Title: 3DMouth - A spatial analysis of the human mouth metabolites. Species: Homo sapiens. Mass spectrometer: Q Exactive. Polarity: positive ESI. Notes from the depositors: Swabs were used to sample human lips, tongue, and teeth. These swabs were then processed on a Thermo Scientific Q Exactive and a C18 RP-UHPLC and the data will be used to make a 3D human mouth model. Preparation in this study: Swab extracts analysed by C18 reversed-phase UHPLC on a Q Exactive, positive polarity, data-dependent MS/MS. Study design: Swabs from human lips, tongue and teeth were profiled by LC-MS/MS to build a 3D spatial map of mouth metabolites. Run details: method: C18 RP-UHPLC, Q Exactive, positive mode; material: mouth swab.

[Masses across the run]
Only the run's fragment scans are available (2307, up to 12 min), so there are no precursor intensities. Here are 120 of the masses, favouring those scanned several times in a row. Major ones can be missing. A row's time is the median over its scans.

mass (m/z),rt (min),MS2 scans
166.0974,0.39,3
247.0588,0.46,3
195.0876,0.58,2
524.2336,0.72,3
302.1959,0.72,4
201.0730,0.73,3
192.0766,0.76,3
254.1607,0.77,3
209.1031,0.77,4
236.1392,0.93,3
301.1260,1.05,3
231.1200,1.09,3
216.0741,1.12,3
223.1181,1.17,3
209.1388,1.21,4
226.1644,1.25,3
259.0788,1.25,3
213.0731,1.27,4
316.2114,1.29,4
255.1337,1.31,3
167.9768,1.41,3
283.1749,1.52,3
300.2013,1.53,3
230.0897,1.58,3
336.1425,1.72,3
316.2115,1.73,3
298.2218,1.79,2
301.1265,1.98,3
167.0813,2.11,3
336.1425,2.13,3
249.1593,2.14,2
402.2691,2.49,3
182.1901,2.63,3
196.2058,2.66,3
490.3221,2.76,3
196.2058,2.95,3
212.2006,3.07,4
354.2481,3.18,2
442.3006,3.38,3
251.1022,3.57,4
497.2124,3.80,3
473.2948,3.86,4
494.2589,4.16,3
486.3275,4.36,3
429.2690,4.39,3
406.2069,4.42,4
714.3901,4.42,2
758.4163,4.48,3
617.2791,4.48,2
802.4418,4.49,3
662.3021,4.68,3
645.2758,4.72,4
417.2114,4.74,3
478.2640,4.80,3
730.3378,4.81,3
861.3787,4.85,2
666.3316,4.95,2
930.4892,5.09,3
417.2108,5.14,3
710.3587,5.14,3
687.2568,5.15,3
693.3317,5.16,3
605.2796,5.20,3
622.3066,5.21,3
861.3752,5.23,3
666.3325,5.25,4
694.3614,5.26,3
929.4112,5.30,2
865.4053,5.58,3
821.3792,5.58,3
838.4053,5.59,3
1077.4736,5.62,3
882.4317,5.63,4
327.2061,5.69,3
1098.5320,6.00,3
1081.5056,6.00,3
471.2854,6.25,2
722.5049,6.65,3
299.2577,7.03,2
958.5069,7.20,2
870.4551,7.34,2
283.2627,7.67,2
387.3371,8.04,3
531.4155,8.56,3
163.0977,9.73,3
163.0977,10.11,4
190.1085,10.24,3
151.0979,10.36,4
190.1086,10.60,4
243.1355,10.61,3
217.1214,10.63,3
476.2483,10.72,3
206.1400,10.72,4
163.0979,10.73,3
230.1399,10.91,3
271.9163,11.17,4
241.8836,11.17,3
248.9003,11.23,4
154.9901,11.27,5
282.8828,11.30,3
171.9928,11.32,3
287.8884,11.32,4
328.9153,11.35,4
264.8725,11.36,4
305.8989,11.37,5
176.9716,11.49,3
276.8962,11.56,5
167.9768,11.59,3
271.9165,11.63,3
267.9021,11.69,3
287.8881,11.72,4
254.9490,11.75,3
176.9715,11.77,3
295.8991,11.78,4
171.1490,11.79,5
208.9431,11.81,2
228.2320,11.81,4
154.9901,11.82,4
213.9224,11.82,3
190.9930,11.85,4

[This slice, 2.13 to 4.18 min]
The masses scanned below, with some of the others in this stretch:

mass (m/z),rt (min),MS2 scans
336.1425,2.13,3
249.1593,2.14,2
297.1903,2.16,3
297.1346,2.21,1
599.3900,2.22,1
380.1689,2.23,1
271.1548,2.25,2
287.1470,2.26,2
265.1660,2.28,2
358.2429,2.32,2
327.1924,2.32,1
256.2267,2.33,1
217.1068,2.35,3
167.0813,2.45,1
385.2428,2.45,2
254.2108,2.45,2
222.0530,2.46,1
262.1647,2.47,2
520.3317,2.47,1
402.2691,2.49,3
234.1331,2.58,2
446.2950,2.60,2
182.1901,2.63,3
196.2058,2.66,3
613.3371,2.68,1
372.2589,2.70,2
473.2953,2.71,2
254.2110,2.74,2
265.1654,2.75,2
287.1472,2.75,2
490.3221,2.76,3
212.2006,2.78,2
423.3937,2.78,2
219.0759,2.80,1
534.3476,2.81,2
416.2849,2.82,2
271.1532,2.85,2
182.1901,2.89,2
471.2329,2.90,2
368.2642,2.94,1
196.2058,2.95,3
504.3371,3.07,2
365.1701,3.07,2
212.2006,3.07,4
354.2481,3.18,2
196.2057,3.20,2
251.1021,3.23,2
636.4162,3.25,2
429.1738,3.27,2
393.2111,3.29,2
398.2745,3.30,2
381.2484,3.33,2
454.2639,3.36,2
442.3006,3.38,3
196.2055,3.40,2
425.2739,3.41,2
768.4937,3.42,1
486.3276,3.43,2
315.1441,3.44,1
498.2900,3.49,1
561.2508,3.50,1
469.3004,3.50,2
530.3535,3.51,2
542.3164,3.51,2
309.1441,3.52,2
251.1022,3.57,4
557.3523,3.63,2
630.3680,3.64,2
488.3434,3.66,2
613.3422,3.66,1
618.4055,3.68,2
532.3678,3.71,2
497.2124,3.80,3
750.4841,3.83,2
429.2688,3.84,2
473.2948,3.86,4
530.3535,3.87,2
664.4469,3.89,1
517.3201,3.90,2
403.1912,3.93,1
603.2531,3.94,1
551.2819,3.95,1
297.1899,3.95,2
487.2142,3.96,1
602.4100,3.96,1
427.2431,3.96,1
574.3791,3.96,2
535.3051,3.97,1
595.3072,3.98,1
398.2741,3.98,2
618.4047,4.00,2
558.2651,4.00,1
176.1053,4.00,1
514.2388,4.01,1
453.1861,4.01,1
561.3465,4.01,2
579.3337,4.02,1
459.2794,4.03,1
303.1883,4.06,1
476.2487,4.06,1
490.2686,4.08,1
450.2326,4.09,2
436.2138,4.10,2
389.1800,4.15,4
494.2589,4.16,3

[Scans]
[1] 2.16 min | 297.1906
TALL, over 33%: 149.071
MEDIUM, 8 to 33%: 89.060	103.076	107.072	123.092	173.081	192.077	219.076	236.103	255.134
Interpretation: Composition C13H29O7+; not identified further. A better scan would help confirm this. Much of the strong signal is not assigned to this ion.

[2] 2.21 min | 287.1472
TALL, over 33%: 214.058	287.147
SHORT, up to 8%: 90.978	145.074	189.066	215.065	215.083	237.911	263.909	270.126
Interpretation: Best ion formula, uncertain: C13H20N4NaO2+. Another ion of the same compound would help confirm this.

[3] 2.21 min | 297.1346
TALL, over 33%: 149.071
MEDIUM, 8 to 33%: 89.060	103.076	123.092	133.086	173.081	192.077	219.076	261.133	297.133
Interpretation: Best ion formula, uncertain: C16H17N4O2+. Another ion of the same compound would help confirm this.

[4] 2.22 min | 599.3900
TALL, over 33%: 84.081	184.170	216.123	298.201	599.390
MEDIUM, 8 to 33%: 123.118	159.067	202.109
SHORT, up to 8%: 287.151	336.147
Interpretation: Best ion formula, uncertain: C31H55N2O9+.

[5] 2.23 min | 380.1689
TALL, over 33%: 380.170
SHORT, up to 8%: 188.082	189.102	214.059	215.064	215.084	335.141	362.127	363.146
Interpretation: Likely formula C18H23N5O3 ([M+Na]+, ion C18H23N5NaO3+). Another ion of the same compound would help confirm this.

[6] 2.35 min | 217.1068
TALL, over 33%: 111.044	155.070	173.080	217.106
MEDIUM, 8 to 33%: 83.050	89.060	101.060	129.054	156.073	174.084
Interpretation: Composition C10H17O5+; not identified further.

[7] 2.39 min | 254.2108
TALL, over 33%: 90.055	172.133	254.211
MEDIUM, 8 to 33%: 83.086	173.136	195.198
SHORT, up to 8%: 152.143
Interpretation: Best ion formula, uncertain: C15H28NO2+.

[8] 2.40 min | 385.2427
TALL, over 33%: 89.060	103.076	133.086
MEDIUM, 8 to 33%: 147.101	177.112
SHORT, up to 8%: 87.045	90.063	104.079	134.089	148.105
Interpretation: Composition C17H37O9+; not identified further. Likely class: Organooxygen compounds.

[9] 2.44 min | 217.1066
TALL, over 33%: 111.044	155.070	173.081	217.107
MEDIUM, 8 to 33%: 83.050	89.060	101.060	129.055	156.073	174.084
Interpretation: Composition C10H17O5+; not identified further.

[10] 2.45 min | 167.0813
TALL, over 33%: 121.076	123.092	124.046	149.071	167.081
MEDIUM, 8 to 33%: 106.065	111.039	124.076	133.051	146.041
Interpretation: Likely formula C8H10N2O2 ([M+H]+, ion C8H11N2O2+).

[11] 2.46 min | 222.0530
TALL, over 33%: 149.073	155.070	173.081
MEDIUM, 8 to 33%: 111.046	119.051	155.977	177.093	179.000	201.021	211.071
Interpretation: Not annotated.

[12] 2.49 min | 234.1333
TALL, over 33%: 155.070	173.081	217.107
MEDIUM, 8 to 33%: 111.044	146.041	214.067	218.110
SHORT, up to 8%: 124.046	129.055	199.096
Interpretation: Composition C10H20NO5+; not identified further.

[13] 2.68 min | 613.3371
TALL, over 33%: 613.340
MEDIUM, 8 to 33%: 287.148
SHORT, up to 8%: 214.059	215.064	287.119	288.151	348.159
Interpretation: [M+Na]+ of C26H54O14, probably HO-PEG13-OH, OCCOCCOCCOCCOCCOCCOCCOCCOCCOCCOCCOCCOCCO. Another ion of the same compound would help confirm this.

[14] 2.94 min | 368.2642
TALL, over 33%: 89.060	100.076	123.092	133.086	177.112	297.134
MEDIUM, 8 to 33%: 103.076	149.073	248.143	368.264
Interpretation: Composition C17H38NO7+; not identified further. Another ion of the same compound would help confirm this.

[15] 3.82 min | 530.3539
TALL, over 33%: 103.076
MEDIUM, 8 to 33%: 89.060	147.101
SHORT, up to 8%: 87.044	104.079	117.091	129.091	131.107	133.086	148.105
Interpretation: Tentatively C=CCOCCOCCOCCOCCOCCOCCOCCOCCOCCOCCOC (C24H48O11, [M+NH4]+).
Candidates for C24H48O11 [M+NH4]+, with the chance of each:
- C=CCOCCOCCOCCOCCOCCOCCOCCOCCOCCOCCOC, p=55%
- C=COCCCOCCOCCOCCOCCOCCOCCOCCOCCOCCOC, p=3%
- other, p=42%

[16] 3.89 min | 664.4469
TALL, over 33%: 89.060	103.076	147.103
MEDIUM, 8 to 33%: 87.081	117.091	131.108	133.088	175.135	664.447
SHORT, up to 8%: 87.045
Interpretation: Low-mass fragments fit 103.076 C5H11O2+, 89.060 C4H9O2+, 87.081 C5H11O+.

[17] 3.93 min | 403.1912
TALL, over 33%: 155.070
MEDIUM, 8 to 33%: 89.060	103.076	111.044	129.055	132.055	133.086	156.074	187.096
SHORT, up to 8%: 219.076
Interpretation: Low-mass fragments fit 103.076 C5H11O2+, 89.060 C4H9O2+. Formula candidates: C14H31N2O11+, score 0.14.

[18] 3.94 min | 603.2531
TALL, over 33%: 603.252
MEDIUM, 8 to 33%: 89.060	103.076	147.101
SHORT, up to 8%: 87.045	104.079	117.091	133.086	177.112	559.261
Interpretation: Low-mass fragments fit 103.076 C5H11O2+, 89.060 C4H9O2+, 87.045 C4H7O2+.

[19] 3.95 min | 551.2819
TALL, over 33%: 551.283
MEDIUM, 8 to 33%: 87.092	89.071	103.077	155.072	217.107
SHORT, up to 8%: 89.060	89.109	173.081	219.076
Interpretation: Comes out with scan 15, and together they fit one molecule, C24H48O11, as [M+NH4]+ there and [M+K]+ here. So this ion is probably C24H48KO11+.

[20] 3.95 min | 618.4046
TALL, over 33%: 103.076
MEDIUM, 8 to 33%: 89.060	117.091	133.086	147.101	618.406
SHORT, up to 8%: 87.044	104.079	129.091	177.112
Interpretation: Tentatively C=CCOCCOCCOCCOCCOCCOCCOCCOCCOCCOCCOCCOCCOC (C28H56O13, [M+NH4]+).
Candidates for C28H56O13 [M+NH4]+, with the chance of each:
- C=CCOCCOCCOCCOCCOCCOCCOCCOCCOCCOCCOCCOCCOC, p=57%
- COCCOCCOCCOCCOCCOCCOCCOCCOCCOCCOCCOC1CCCCO1, p=5%
- C=COCCCOCCOCCOCCOCCOCCOCCOCCOCCOCCOCCOCCOC, p=3%
- other, p=35%

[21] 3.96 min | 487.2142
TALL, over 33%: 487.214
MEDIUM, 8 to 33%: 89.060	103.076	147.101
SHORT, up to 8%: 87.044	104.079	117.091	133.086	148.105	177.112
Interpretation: Likely formula C21H36O11 ([M+Na]+, ion C21H36NaO11+). Another ion of the same compound would help confirm this.

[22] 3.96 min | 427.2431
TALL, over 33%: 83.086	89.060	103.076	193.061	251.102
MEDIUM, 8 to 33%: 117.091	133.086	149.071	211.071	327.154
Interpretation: Best ion formula, uncertain: C21H35N2O7+.

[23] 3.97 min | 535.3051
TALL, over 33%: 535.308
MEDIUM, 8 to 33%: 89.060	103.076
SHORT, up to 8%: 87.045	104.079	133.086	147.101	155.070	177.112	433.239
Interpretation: Best ion formula, uncertain: C24H48NaO11+.

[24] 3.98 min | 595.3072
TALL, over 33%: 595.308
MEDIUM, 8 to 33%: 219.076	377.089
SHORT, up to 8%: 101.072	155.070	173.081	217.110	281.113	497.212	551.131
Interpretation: Best ion formula, uncertain: C26H52KO12+. Another ion of the same compound would help confirm this.

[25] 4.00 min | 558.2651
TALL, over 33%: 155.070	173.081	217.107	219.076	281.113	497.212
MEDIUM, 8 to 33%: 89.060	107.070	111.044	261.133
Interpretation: Low-mass fragments fit 107.070 C4H11O3+, 89.060 C4H9O2+.

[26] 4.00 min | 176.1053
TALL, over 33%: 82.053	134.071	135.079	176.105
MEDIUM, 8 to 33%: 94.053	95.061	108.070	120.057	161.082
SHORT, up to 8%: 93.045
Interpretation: Low-mass fragments fit 134.071 C7H8N3+.

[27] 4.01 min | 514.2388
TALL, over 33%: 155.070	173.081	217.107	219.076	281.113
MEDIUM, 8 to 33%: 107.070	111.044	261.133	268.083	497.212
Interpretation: Precursor loses NH3 to 497.212. Best ion formula, uncertain: C23H36N3O10+.

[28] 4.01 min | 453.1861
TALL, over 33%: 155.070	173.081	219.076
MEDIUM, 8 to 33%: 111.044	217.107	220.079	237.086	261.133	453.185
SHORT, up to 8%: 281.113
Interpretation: Formula candidates: C21H29N2O9+, score 0.79. Top candidate: [M+H]+ of C21H28N2O9.

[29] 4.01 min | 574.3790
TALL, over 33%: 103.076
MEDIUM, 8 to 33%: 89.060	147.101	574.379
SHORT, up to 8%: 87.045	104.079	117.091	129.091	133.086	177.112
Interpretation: Tentatively C=CCOCCOCCOCCOCCOCCOCCOCCOCCOCCOCCOCCOC (C26H52O12, [M+NH4]+). Likely class: Organooxygen compounds.
Candidates for C26H52O12 [M+NH4]+, with the chance of each:
- C=CCOCCOCCOCCOCCOCCOCCOCCOCCOCCOCCOCCOC, p=50%
- COCCOCCOCCOCCOCCOCCOCCOCCOCCOCCOC1CCCCO1, p=6%
- COCCOCCOCCOCCOCCOCCOCCOCCOCCOCCC(=O)OC(C)(C)C, p=5%
- other, p=39%

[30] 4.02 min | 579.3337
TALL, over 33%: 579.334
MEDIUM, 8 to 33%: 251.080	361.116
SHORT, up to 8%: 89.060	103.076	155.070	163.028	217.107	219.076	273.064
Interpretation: Appears at about the same time as scan 29, and the two masses fit one molecule, C26H52O12, as [M+NH4]+ there and [M+Na]+ here. So this ion is probably C26H52NaO12+.

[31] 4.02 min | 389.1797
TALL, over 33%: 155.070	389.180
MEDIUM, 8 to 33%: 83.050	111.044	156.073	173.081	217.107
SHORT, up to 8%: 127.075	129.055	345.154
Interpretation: Best ion formula, uncertain: C18H29O9+. Possibly formed in the source.

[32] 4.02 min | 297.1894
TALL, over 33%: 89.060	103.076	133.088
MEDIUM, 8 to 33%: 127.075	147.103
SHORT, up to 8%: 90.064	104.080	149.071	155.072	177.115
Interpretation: Likely formula C13H28O7 ([M+H]+, ion C13H29O7+). A better scan would help confirm this.
Candidates for C13H28O7 [M+H]+, with the chance of each:
- hexaethylene glycol monomethyl ether, COCCOCCOCCOCCOCCOCCO, p=36%
- other, p=64%

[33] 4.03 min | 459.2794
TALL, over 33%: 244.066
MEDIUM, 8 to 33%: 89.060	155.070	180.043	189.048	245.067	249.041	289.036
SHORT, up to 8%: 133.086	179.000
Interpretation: Composition C20H43O11+; not identified further. A better scan would help confirm this. Much of the strong signal is not assigned to this ion.

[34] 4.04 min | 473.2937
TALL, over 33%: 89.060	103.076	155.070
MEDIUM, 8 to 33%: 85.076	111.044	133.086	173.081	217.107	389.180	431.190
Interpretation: Tentatively COCCOCCOCCOCCOCCOCCOCCOCCOCCOCCO (C21H44O11, [M+H]+). Likely class: Organooxygen compounds. A better scan would help confirm this.
Candidates for C21H44O11 [M+H]+, with the chance of each:
- COCCOCCOCCOCCOCCOCCOCCOCCOCCOCCO, p=52%
- other, p=48%

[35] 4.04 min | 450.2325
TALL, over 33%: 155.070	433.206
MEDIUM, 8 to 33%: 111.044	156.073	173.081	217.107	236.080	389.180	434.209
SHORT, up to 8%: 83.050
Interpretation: Precursor loses NH3 to 433.206. [M+NH4]+ of C20H32O10, probably 1,4,7,14,17,20-hexaoxacyclohexacosane-8,13,21,26-tetrone, O=C1CCCCC(=O)OCCOCCOC(=O)CCCCC(=O)OCCOCCO1. Likely class: Carboxylic acids and derivatives.
Candidates for C20H32O10 [M+NH4]+, with the chance of each:
- 1,4,7,14,17,20-hexaoxacyclohexacosane-8,13,21,26-tetrone, O=C1CCCCC(=O)OCCOCCOC(=O)CCCCC(=O)OCCOCCO1, p=74%
- other, p=26%

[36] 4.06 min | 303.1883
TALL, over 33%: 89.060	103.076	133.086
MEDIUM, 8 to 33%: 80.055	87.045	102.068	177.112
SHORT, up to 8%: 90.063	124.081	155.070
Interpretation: Low-mass fragments fit 103.076 C5H11O2+, 89.060 C4H9O2+, 87.045 C4H7O2+.

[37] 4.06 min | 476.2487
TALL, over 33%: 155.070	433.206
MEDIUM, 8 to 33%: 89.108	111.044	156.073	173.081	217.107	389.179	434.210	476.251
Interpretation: Composition C22H38NO10+; not identified further. Another ion of the same compound would help confirm this.

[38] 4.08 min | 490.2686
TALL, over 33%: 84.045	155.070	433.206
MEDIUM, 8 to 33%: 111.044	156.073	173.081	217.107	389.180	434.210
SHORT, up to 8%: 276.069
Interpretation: Low-mass fragments fit 84.045 C4H6NO+.

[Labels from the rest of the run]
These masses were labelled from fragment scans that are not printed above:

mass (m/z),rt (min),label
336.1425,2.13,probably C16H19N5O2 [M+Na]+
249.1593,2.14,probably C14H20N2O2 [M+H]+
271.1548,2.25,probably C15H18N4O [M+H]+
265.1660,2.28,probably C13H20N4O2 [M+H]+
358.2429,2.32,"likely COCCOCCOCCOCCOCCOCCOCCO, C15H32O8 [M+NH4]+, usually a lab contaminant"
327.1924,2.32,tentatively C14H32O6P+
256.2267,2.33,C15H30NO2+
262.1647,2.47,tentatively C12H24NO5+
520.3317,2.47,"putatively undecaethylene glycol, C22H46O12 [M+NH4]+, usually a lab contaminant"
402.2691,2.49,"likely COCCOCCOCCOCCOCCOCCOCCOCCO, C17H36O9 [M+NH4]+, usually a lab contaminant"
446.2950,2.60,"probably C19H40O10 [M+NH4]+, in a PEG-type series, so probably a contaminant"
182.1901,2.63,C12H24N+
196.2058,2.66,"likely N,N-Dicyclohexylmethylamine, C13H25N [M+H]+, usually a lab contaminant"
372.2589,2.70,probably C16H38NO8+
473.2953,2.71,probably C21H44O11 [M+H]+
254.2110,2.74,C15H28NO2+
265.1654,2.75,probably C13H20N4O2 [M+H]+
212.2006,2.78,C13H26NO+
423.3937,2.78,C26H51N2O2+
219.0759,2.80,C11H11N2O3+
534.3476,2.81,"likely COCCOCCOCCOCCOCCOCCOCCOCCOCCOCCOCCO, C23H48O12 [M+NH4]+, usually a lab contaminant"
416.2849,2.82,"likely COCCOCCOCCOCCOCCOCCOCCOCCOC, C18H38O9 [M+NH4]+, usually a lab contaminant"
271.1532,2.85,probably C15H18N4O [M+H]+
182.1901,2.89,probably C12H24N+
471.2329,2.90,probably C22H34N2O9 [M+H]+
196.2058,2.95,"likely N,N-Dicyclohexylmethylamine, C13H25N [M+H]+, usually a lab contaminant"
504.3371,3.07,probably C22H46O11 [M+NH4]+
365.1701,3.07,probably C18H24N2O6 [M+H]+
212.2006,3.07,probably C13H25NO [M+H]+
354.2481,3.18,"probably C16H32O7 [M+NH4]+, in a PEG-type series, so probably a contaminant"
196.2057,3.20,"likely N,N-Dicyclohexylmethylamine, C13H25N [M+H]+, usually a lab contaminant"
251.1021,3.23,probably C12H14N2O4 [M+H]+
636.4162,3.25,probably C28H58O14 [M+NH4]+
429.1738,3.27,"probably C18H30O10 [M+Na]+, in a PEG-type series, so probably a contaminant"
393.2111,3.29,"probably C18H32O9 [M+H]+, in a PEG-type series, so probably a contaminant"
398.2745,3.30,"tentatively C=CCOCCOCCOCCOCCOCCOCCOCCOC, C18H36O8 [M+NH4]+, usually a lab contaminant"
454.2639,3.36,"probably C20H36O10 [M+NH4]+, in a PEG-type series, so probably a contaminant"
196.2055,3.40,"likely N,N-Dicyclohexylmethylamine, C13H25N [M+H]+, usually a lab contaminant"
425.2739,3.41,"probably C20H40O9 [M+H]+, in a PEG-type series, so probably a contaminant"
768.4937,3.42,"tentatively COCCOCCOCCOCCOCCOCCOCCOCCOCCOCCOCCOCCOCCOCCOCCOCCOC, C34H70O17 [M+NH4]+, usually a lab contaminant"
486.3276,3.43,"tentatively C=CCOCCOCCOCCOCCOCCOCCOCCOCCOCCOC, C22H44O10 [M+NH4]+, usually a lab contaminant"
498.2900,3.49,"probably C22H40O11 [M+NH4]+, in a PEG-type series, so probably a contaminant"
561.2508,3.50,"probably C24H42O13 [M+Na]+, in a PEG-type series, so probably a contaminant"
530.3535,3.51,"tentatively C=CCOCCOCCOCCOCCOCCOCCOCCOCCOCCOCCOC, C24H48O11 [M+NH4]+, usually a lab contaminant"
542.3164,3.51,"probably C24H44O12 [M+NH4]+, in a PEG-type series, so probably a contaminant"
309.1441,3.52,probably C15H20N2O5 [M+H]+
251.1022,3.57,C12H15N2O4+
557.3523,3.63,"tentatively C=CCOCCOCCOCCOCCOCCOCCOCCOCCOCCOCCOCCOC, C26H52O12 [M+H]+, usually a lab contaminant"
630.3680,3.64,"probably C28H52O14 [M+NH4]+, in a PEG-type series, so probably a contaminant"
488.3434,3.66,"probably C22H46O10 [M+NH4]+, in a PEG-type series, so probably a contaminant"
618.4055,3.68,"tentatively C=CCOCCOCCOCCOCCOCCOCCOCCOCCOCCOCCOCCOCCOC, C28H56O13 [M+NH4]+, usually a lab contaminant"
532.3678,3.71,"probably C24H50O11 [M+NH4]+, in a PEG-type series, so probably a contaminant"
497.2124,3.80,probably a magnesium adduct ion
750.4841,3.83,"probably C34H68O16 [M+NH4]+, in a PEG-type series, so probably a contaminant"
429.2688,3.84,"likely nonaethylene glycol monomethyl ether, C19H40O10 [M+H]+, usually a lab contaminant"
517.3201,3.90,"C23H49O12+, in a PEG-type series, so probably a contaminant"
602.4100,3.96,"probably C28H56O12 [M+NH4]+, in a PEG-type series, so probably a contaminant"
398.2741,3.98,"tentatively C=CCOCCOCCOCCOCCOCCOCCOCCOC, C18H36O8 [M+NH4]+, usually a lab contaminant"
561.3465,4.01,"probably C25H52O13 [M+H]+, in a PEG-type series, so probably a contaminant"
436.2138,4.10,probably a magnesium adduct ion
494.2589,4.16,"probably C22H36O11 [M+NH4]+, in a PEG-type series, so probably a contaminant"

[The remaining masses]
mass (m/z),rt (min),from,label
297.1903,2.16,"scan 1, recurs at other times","probably C13H29O7+ (the spectrum may be mixed) (perhaps background, or a peak's tail)"
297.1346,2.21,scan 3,tentatively C16H17N4O2+
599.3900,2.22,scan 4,tentatively C31H55N2O9+
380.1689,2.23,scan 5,probably C18H23N5O3 [M+Na]+
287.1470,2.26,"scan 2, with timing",probably [M+Na]+ of the molecule that gives 265.1660 (C13H20N4O2)
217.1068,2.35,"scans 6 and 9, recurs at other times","C10H17O5+ (perhaps background, or a peak's tail)"
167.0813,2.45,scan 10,probably C8H10N2O2 [M+H]+
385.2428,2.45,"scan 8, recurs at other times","C17H37O9+ (perhaps background, or a peak's tail)"
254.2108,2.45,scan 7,tentatively C15H28NO2+
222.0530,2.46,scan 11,unknown
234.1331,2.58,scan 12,C10H20NO5+
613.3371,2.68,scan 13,"likely HO-PEG13-OH, C26H54O14 [M+Na]+, usually a lab contaminant"
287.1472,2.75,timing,probably [M+Na]+ of the molecule that gives 265.1654 (C13H20N4O2)
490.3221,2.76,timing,probably [M+NH4]+ of the molecule that gives 473.2953 (C21H44O11)
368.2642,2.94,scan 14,probably C17H38NO7+
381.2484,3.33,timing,"probably [M+H]+ of the molecule that gives 398.2745 (tentatively C=CCOCCOCCOCCOCCOCCOCCOCCOC), usually a lab contaminant"
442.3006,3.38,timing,"probably [M+NH4]+ of the molecule that gives 425.2739 (C20H40O9), in a PEG-type series, so probably a contaminant"
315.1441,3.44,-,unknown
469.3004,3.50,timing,"probably [M+H]+ of the molecule that gives 486.3276 (tentatively C=CCOCCOCCOCCOCCOCCOCCOCCOCCOCCOC), usually a lab contaminant"
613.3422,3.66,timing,"probably [M+H]+ of the molecule that gives 630.3680 (C28H52O14), in a PEG-type series, so probably a contaminant"
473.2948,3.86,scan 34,"tentatively COCCOCCOCCOCCOCCOCCOCCOCCOCCOCCO, C21H44O11 [M+H]+, usually a lab contaminant"
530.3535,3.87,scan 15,"tentatively C=CCOCCOCCOCCOCCOCCOCCOCCOCCOCCOCCOC, C24H48O11 [M+NH4]+, usually a lab contaminant"
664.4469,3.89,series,"probably a PEG-type polymer or detergent, one of a series with steps of C2H4O"
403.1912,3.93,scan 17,unknown
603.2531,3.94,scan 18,unknown
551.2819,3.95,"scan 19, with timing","probably [M+K]+ of the molecule that gives 530.3535 (tentatively C=CCOCCOCCOCCOCCOCCOCCOCCOCCOCCOCCOC), usually a lab contaminant"
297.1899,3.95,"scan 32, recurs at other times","probably C13H28O7 [M+H]+ (perhaps background, or a peak's tail)"
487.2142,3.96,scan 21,probably C21H36O11 [M+Na]+
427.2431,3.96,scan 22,tentatively C21H35N2O7+
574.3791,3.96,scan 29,"tentatively C=CCOCCOCCOCCOCCOCCOCCOCCOCCOCCOCCOCCOC, C26H52O12 [M+NH4]+, usually a lab contaminant"
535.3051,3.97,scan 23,tentatively C24H48NaO11+
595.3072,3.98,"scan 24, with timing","probably [M+K]+ of the molecule that gives 574.3791 (tentatively C=CCOCCOCCOCCOCCOCCOCCOCCOCCOCCOCCOCCOC), usually a lab contaminant"
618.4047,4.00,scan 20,"tentatively C=CCOCCOCCOCCOCCOCCOCCOCCOCCOCCOCCOCCOCCOC, C28H56O13 [M+NH4]+, usually a lab contaminant"
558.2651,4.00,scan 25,unknown
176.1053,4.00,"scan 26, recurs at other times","unknown (perhaps background, or a peak's tail)"
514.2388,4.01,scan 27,tentatively C23H36N3O10+
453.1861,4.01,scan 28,unknown
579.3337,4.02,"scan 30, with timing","probably [M+Na]+ of the molecule that gives 574.3791 (tentatively C=CCOCCOCCOCCOCCOCCOCCOCCOCCOCCOCCOCCOC), usually a lab contaminant"
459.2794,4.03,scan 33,probably C20H43O11+ (the spectrum may be mixed)
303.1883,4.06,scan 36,unknown
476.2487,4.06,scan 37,probably C22H38NO10+
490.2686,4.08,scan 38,unknown
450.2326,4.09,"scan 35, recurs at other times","likely 1,4,7,14,17,20-hexaoxacyclohexacosane-8,13,21,26-tetrone, C20H32O10 [M+NH4]+, usually a lab contaminant (perhaps background, or a peak's tail)"
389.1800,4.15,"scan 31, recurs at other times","tentatively C18H29O9+ (perhaps background, or a peak's tail)"

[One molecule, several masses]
- At 2.28 min, 2 masses probably come from one molecule, C13H20N4O2: 265.1660 [M+H]+ and 287.1470 [M+Na]+.
- At 2.71 min, 2 masses probably come from one molecule, C21H44O11: 473.2953 [M+H]+ and 490.3221 [M+NH4]+.
- At 2.75 min, 2 masses probably come from one molecule, C13H20N4O2: 265.1654 [M+H]+ and 287.1472 [M+Na]+.
- At 3.30 min, 2 masses probably come from one molecule, tentatively C=CCOCCOCCOCCOCCOCCOCCOCCOC (C18H36O8), usually a lab contaminant: 398.2745 [M+NH4]+ and 381.2484 [M+H]+.
- At 3.41 min, 2 masses probably come from one molecule, C20H40O9, in a PEG-type series, so probably a contaminant: 425.2739 [M+H]+ and 442.3006 [M+NH4]+.
- At 3.43 min, 2 masses probably come from one molecule, tentatively C=CCOCCOCCOCCOCCOCCOCCOCCOCCOCCOC (C22H44O10), usually a lab contaminant: 486.3276 [M+NH4]+ and 469.3004 [M+H]+.
- At 3.64 min, 2 masses probably come from one molecule, C28H52O14, in a PEG-type series, so probably a contaminant: 630.3680 [M+NH4]+ and 613.3422 [M+H]+.
- At 3.87 min, 2 masses probably come from one molecule, tentatively C=CCOCCOCCOCCOCCOCCOCCOCCOCCOCCOCCOC (C24H48O11), usually a lab contaminant: 530.3535 [M+NH4]+ and 551.2819 [M+K]+.
- At 3.96 min, 3 masses probably come from one molecule, tentatively C=CCOCCOCCOCCOCCOCCOCCOCCOCCOCCOCCOCCOC (C26H52O12), usually a lab contaminant: 574.3791 [M+NH4]+, 579.3337 [M+Na]+ and 595.3072 [M+K]+.